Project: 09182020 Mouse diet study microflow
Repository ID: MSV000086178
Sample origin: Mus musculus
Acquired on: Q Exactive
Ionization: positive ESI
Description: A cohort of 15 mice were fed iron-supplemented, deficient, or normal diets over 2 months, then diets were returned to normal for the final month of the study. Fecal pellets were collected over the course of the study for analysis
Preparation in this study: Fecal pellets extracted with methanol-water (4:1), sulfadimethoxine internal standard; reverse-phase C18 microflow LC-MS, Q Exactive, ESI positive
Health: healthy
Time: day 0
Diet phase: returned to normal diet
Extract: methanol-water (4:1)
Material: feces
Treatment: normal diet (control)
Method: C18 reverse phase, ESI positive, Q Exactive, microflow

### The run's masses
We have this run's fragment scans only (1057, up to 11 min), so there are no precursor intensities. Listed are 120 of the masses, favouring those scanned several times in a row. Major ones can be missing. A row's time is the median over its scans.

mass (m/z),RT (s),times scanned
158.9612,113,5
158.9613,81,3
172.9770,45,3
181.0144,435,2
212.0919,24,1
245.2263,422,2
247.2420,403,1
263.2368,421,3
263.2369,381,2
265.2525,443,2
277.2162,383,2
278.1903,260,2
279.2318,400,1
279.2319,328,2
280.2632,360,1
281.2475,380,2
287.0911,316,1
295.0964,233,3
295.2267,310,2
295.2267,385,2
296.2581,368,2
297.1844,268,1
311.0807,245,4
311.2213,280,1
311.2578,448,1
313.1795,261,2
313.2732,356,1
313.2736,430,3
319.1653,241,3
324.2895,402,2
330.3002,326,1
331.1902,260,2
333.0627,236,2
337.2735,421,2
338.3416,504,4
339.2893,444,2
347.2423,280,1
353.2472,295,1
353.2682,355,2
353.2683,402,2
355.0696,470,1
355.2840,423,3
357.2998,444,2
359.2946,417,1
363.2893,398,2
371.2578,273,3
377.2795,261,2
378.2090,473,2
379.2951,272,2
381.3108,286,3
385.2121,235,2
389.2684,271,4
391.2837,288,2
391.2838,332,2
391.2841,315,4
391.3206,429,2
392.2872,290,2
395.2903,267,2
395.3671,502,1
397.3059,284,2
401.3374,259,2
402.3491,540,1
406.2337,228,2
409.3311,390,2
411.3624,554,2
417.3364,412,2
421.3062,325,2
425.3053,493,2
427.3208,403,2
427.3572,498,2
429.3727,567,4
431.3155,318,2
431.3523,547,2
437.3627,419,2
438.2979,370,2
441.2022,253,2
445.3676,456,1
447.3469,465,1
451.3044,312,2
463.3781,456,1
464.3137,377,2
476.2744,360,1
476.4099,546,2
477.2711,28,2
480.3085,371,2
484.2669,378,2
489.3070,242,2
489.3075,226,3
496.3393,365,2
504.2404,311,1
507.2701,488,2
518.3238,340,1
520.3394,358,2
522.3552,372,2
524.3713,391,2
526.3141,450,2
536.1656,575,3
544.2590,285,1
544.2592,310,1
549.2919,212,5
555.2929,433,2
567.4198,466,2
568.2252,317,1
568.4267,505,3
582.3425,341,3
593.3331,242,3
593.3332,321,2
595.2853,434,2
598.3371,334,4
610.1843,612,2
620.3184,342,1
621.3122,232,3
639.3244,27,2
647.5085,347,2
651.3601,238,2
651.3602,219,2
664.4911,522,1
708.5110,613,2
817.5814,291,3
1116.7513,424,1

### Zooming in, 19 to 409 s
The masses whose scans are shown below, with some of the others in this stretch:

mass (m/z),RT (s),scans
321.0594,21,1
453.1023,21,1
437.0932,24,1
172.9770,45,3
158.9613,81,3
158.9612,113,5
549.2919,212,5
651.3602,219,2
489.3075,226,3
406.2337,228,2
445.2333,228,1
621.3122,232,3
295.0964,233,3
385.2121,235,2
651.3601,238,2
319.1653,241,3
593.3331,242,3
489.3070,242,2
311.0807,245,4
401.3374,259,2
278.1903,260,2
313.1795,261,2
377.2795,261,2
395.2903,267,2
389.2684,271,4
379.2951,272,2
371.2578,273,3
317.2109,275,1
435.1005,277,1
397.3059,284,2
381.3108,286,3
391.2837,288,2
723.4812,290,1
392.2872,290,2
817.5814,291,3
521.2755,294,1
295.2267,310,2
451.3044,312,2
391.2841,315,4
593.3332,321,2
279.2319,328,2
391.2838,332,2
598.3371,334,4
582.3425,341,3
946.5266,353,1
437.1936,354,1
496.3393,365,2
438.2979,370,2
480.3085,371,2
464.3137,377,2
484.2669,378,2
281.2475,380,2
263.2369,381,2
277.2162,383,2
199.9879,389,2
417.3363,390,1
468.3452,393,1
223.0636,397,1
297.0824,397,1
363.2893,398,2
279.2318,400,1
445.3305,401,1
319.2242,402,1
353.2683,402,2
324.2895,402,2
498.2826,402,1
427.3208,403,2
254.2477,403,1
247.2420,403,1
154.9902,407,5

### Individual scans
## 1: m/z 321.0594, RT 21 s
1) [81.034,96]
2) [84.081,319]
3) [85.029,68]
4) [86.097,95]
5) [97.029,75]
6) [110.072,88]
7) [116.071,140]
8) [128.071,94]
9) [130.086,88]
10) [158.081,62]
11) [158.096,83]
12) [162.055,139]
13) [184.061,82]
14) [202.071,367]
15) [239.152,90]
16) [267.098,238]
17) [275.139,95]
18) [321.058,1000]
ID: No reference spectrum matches. No confident formula. By mass alone: 128.071 C6H10NO2+, 116.071 C5H10NO2+, 110.072 C5H8N3+, 84.081 C5H10N+, 81.034 C5H5O+.

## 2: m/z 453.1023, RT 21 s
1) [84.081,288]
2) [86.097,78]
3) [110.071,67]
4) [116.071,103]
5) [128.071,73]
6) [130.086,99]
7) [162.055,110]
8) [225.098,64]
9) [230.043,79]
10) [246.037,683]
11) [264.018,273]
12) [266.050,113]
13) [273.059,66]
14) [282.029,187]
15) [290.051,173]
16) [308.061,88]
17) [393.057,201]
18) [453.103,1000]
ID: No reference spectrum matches. No confident formula. By mass alone: 128.071 C6H10NO2+, 116.071 C5H10NO2+, 110.071 C5H8N3+, 86.097 C5H12N+, 84.081 C5H10N+.

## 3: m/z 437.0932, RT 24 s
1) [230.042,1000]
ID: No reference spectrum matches. Candidate ion formulas, none certain: C17H17N4O10+, score 0.21.

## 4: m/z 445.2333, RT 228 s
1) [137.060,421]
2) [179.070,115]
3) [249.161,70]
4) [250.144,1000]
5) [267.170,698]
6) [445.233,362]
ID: Peaks explained: 267.170 C14H23N2O3+, 250.144 C14H20NO3+, 249.161 C14H21N2O2+, 179.070 C10H11O3+, 137.060 C8H9O2+. Tentatively JBIR-94, COc1cc(CCC(=O)NCCCCNC(=O)CCc2ccc(O)c(OC)c2)ccc1O (C24H32N2O6, [M+H]+). (p = 0.68). Likely class: Phenols.
Candidates for C24H32N2O6 [M+H]+, with the chance of each: JBIR-94, COc1cc(CCC(=O)NCCCCNC(=O)CCc2ccc(O)c(OC)c2)ccc1O 0.68; not listed 0.32

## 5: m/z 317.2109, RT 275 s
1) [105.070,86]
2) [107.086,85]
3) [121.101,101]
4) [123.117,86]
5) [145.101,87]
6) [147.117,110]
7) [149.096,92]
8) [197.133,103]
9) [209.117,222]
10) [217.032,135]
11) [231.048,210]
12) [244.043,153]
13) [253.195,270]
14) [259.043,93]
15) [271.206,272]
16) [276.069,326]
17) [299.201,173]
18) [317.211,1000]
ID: Likely formula C20H28O3 ([M+H]+, ion C20H29O3+). (p = 0.81)

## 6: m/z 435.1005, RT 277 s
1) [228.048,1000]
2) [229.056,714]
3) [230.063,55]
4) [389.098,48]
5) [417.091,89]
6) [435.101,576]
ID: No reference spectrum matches. No confident formula.

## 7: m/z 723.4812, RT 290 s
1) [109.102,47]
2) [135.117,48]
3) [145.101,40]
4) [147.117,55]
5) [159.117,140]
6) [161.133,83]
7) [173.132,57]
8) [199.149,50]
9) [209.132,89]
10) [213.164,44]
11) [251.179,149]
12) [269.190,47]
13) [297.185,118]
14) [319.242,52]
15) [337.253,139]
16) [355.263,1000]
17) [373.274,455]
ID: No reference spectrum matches. Candidate ion formulas, none certain: C37H72O11P+, score 0.22; C44H67O8+, score 0.15. By mass alone: 173.132 C13H17+, 161.133 C12H17+, 159.117 C12H15+, 147.117 C11H15+.

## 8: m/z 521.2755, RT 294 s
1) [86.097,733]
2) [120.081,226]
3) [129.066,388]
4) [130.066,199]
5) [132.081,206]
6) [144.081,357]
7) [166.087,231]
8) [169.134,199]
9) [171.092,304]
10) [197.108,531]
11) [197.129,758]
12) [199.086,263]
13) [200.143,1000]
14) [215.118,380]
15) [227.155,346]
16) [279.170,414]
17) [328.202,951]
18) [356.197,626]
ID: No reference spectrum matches. Candidate ion formulas, none certain: C29H37N4O5+, score 0.14. By mass alone: 171.092 C11H11N2+, 166.087 C9H12NO2+, 144.081 C10H10N+, 129.066 C5H9N2O2+, 86.097 C5H12N+.

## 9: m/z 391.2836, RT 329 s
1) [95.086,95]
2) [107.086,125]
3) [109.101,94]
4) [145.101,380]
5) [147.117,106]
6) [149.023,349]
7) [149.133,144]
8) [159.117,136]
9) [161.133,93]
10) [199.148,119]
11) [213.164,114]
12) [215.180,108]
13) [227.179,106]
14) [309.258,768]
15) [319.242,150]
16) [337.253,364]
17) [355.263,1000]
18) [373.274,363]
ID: Neutral losses: H2O (water) to 373.274, H4O2 (two waters) to 355.263. C24H38O4, seen as [M+H]+. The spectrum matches 12-Ketolithocholic acid, CC(CCC(=O)O)C1CCC2C3CCC4CC(O)CCC4(C)C3CC(=O)C12C (MSI level 2). (Steroids and steroid derivatives)

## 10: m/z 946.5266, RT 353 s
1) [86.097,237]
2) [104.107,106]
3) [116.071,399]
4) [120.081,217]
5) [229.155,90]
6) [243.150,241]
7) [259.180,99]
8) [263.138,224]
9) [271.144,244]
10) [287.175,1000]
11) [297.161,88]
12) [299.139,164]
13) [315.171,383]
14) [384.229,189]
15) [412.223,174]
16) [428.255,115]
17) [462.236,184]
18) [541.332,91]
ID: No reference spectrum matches. No confident formula. By mass alone: 120.081 C8H10N+, 116.071 C5H10NO2+, 104.107 C5H14NO+, 86.097 C5H12N+.

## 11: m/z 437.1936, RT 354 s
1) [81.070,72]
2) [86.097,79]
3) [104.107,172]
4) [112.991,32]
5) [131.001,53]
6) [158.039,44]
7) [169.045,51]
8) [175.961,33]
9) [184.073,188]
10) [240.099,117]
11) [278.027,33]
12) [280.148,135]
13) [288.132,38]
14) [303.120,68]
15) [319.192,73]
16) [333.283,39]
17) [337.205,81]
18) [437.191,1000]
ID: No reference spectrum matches. No confident formula. By mass alone: 104.107 C5H14NO+, 86.097 C5H12N+, 81.070 C6H9+.

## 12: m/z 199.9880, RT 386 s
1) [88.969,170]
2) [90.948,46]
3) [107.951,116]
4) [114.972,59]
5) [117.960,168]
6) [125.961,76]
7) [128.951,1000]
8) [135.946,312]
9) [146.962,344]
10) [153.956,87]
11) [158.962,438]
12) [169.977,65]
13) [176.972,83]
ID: Likely inorganic or metal-containing ion. (p = 0.80)

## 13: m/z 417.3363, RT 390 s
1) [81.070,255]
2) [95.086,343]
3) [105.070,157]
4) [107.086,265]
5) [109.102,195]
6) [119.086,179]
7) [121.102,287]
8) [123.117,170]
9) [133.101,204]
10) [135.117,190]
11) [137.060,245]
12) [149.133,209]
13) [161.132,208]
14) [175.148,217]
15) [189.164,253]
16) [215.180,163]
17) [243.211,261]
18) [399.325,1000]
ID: The ion is C27H45O3+. (p = 1.00). Likely class: Steroids and steroid derivatives.
Candidates for C27H46O4 [M+H-H2O]+, with the chance of each: 3beta,7beta-Dihydroxy-5beta-cholestan-26-oic acid, CC(CCCC(C)C1CCC2C3C(O)CC4CC(O)CCC4(C)C3CCC12C)C(=O)O 0.10; Bile acid, CCC1C(O)C2C3CCC(C(C)CC(C)C(=O)O)C3(C)CCC2C2(C)CCC(O)CC12 0.03; not listed 0.87

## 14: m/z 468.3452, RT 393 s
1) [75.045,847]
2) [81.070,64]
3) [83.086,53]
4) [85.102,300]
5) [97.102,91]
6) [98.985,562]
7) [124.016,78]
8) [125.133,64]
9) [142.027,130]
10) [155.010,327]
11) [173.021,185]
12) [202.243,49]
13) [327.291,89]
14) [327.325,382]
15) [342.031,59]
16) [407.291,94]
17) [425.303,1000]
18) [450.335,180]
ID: A weak lead: LPE O-18:0, C23H50NO6P, [M+H]+. (p = 0.68)

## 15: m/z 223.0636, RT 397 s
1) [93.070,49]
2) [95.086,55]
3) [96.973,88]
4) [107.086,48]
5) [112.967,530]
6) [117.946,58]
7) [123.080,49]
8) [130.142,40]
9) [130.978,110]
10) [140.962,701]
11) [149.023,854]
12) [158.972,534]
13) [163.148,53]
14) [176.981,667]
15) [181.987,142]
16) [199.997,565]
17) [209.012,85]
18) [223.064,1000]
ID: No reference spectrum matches. No confident formula. By mass alone: 107.086 C8H11+, 95.086 C7H11+, 93.070 C7H9+.

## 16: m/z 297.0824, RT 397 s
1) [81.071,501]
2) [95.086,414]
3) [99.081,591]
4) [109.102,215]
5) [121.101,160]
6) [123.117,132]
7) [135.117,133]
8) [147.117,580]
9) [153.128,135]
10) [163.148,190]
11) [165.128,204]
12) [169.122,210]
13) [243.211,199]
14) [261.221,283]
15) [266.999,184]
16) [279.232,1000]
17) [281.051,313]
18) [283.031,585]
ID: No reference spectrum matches. No confident formula. By mass alone: 95.086 C7H11+, 81.071 C6H9+.

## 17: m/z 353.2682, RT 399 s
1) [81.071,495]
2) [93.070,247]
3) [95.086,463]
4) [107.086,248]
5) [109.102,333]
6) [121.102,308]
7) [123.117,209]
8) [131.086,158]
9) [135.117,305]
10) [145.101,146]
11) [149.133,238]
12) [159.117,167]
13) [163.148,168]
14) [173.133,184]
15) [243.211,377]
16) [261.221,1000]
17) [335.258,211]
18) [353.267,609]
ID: A weak lead: MG 18:3, C21H36O4, [M+H]+. (p = 0.57)

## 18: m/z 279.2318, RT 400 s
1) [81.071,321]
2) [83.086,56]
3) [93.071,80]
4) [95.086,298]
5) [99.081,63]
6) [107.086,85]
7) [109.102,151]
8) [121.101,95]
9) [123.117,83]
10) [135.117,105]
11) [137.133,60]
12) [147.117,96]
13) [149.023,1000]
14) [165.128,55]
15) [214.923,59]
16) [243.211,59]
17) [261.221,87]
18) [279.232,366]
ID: The ion is C18H31O2+.

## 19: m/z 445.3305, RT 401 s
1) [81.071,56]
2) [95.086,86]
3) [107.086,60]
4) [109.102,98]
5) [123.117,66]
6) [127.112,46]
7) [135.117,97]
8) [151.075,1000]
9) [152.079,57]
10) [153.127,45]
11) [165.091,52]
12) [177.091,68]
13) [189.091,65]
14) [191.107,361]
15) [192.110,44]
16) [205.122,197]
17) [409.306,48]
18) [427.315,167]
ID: Likely formula C28H44O4 ([M+H]+, ion C28H45O4+). (p = 0.89) Likely class: Prenol lipids.

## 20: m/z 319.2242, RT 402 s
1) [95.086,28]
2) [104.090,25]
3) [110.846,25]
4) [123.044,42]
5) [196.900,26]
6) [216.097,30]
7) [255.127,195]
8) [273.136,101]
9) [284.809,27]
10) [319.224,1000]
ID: The ion is C18H32NaO3+. This ion alone may not settle the call.

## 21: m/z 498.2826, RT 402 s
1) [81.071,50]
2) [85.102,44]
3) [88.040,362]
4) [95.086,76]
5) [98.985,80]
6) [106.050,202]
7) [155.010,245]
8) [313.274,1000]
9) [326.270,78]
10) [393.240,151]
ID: A weak lead: LPS 16:0, C22H44NO9P, [M+H]+. (p = 0.55)

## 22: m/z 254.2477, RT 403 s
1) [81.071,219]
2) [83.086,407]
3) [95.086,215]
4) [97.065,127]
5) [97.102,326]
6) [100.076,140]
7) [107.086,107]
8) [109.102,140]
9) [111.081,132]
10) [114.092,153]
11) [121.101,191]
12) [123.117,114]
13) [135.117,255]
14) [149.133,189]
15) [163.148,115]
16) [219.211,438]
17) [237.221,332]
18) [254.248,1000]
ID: Fragments: 237.221 C16H29O+, 219.211 C16H27+, 97.102 C7H13+, 83.086 C6H11+. Likely formula C16H31NO ([M+H]+, ion C16H32NO+). (p = 0.74) Likely class: Fatty Acyls.

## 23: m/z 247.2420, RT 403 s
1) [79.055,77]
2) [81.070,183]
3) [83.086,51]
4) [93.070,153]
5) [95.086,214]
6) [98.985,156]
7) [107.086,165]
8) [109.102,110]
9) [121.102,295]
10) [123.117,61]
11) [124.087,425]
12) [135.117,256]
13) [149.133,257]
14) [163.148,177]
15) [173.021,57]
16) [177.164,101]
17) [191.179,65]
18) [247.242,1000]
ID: The ion is C18H31+. (p = 1.00)

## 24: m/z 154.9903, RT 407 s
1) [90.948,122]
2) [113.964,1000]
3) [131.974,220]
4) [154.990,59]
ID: Likely inorganic or metal-containing ion. (p = 0.80)

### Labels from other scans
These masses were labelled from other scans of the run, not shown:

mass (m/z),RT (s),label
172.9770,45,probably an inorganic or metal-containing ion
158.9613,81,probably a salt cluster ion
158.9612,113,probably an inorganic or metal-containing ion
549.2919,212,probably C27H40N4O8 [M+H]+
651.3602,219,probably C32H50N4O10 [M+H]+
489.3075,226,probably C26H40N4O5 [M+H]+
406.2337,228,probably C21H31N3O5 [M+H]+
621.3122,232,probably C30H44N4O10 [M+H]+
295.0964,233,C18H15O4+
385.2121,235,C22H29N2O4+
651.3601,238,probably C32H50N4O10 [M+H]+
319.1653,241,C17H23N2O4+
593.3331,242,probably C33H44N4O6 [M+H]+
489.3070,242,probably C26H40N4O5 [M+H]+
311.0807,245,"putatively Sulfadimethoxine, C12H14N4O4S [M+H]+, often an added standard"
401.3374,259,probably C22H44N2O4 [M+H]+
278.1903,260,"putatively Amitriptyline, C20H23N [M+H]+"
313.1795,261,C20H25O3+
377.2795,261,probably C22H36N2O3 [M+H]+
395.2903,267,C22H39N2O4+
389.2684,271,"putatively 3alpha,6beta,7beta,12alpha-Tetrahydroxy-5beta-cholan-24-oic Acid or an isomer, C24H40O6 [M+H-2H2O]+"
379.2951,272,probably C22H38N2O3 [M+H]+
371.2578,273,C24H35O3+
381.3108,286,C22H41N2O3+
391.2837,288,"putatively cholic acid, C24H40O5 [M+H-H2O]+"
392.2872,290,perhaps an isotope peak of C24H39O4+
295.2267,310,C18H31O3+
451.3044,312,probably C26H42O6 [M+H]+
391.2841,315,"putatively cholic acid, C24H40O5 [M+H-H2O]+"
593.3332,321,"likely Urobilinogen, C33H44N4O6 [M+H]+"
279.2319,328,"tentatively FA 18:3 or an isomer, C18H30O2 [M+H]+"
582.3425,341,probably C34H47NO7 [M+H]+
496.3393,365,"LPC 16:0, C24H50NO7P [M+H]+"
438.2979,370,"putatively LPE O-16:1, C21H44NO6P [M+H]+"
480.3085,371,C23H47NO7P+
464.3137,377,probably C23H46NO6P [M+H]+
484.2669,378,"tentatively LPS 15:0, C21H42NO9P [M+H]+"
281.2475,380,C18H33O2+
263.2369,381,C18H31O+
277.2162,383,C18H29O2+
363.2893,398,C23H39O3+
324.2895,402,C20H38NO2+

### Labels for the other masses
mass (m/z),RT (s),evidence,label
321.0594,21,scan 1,unlabelled
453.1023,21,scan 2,unlabelled
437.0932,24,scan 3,unlabelled
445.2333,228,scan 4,"tentatively JBIR-94, C24H32N2O6 [M+H]+"
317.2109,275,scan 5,probably C20H28O3 [M+H]+
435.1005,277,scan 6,unlabelled
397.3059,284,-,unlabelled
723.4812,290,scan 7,unlabelled
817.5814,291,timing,probably [2M+H]+ of the molecule that gives 391.2837 (putatively cholic acid)
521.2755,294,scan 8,unlabelled
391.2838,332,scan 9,"putatively 12-Ketolithocholic acid, C24H38O4 [M+H]+"
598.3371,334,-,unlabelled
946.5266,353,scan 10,unlabelled
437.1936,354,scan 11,unlabelled
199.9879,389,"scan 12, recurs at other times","probably an inorganic or metal-containing ion (perhaps background, or a peak's tail)"
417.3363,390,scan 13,C27H45O3+
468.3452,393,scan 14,"tentatively LPE O-18:0, C23H50NO6P [M+H]+"
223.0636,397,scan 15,unlabelled
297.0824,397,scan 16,unlabelled
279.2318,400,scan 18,probably C18H31O2+
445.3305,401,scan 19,probably C28H44O4 [M+H]+
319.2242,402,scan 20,probably C18H32NaO3+
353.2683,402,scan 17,"tentatively MG 18:3, C21H36O4 [M+H]+"
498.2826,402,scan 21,"tentatively LPS 16:0, C22H44NO9P [M+H]+"
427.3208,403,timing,probably [M+H-H2O]+ of the molecule that gives 445.3305 (C28H44O4)
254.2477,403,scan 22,probably C16H31NO [M+H]+
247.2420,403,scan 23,C18H31+
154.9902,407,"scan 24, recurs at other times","probably an inorganic or metal-containing ion (perhaps background, or a peak's tail)"

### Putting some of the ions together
- At 288 s, 2 masses probably come from one molecule, putatively cholic acid (C24H40O5): 391.2837 [M+H-H2O]+ and 817.5814 [2M+H]+.
- At 401 s, 2 masses probably come from one molecule, C28H44O4: 445.3305 [M+H]+ and 427.3208 [M+H-H2O]+.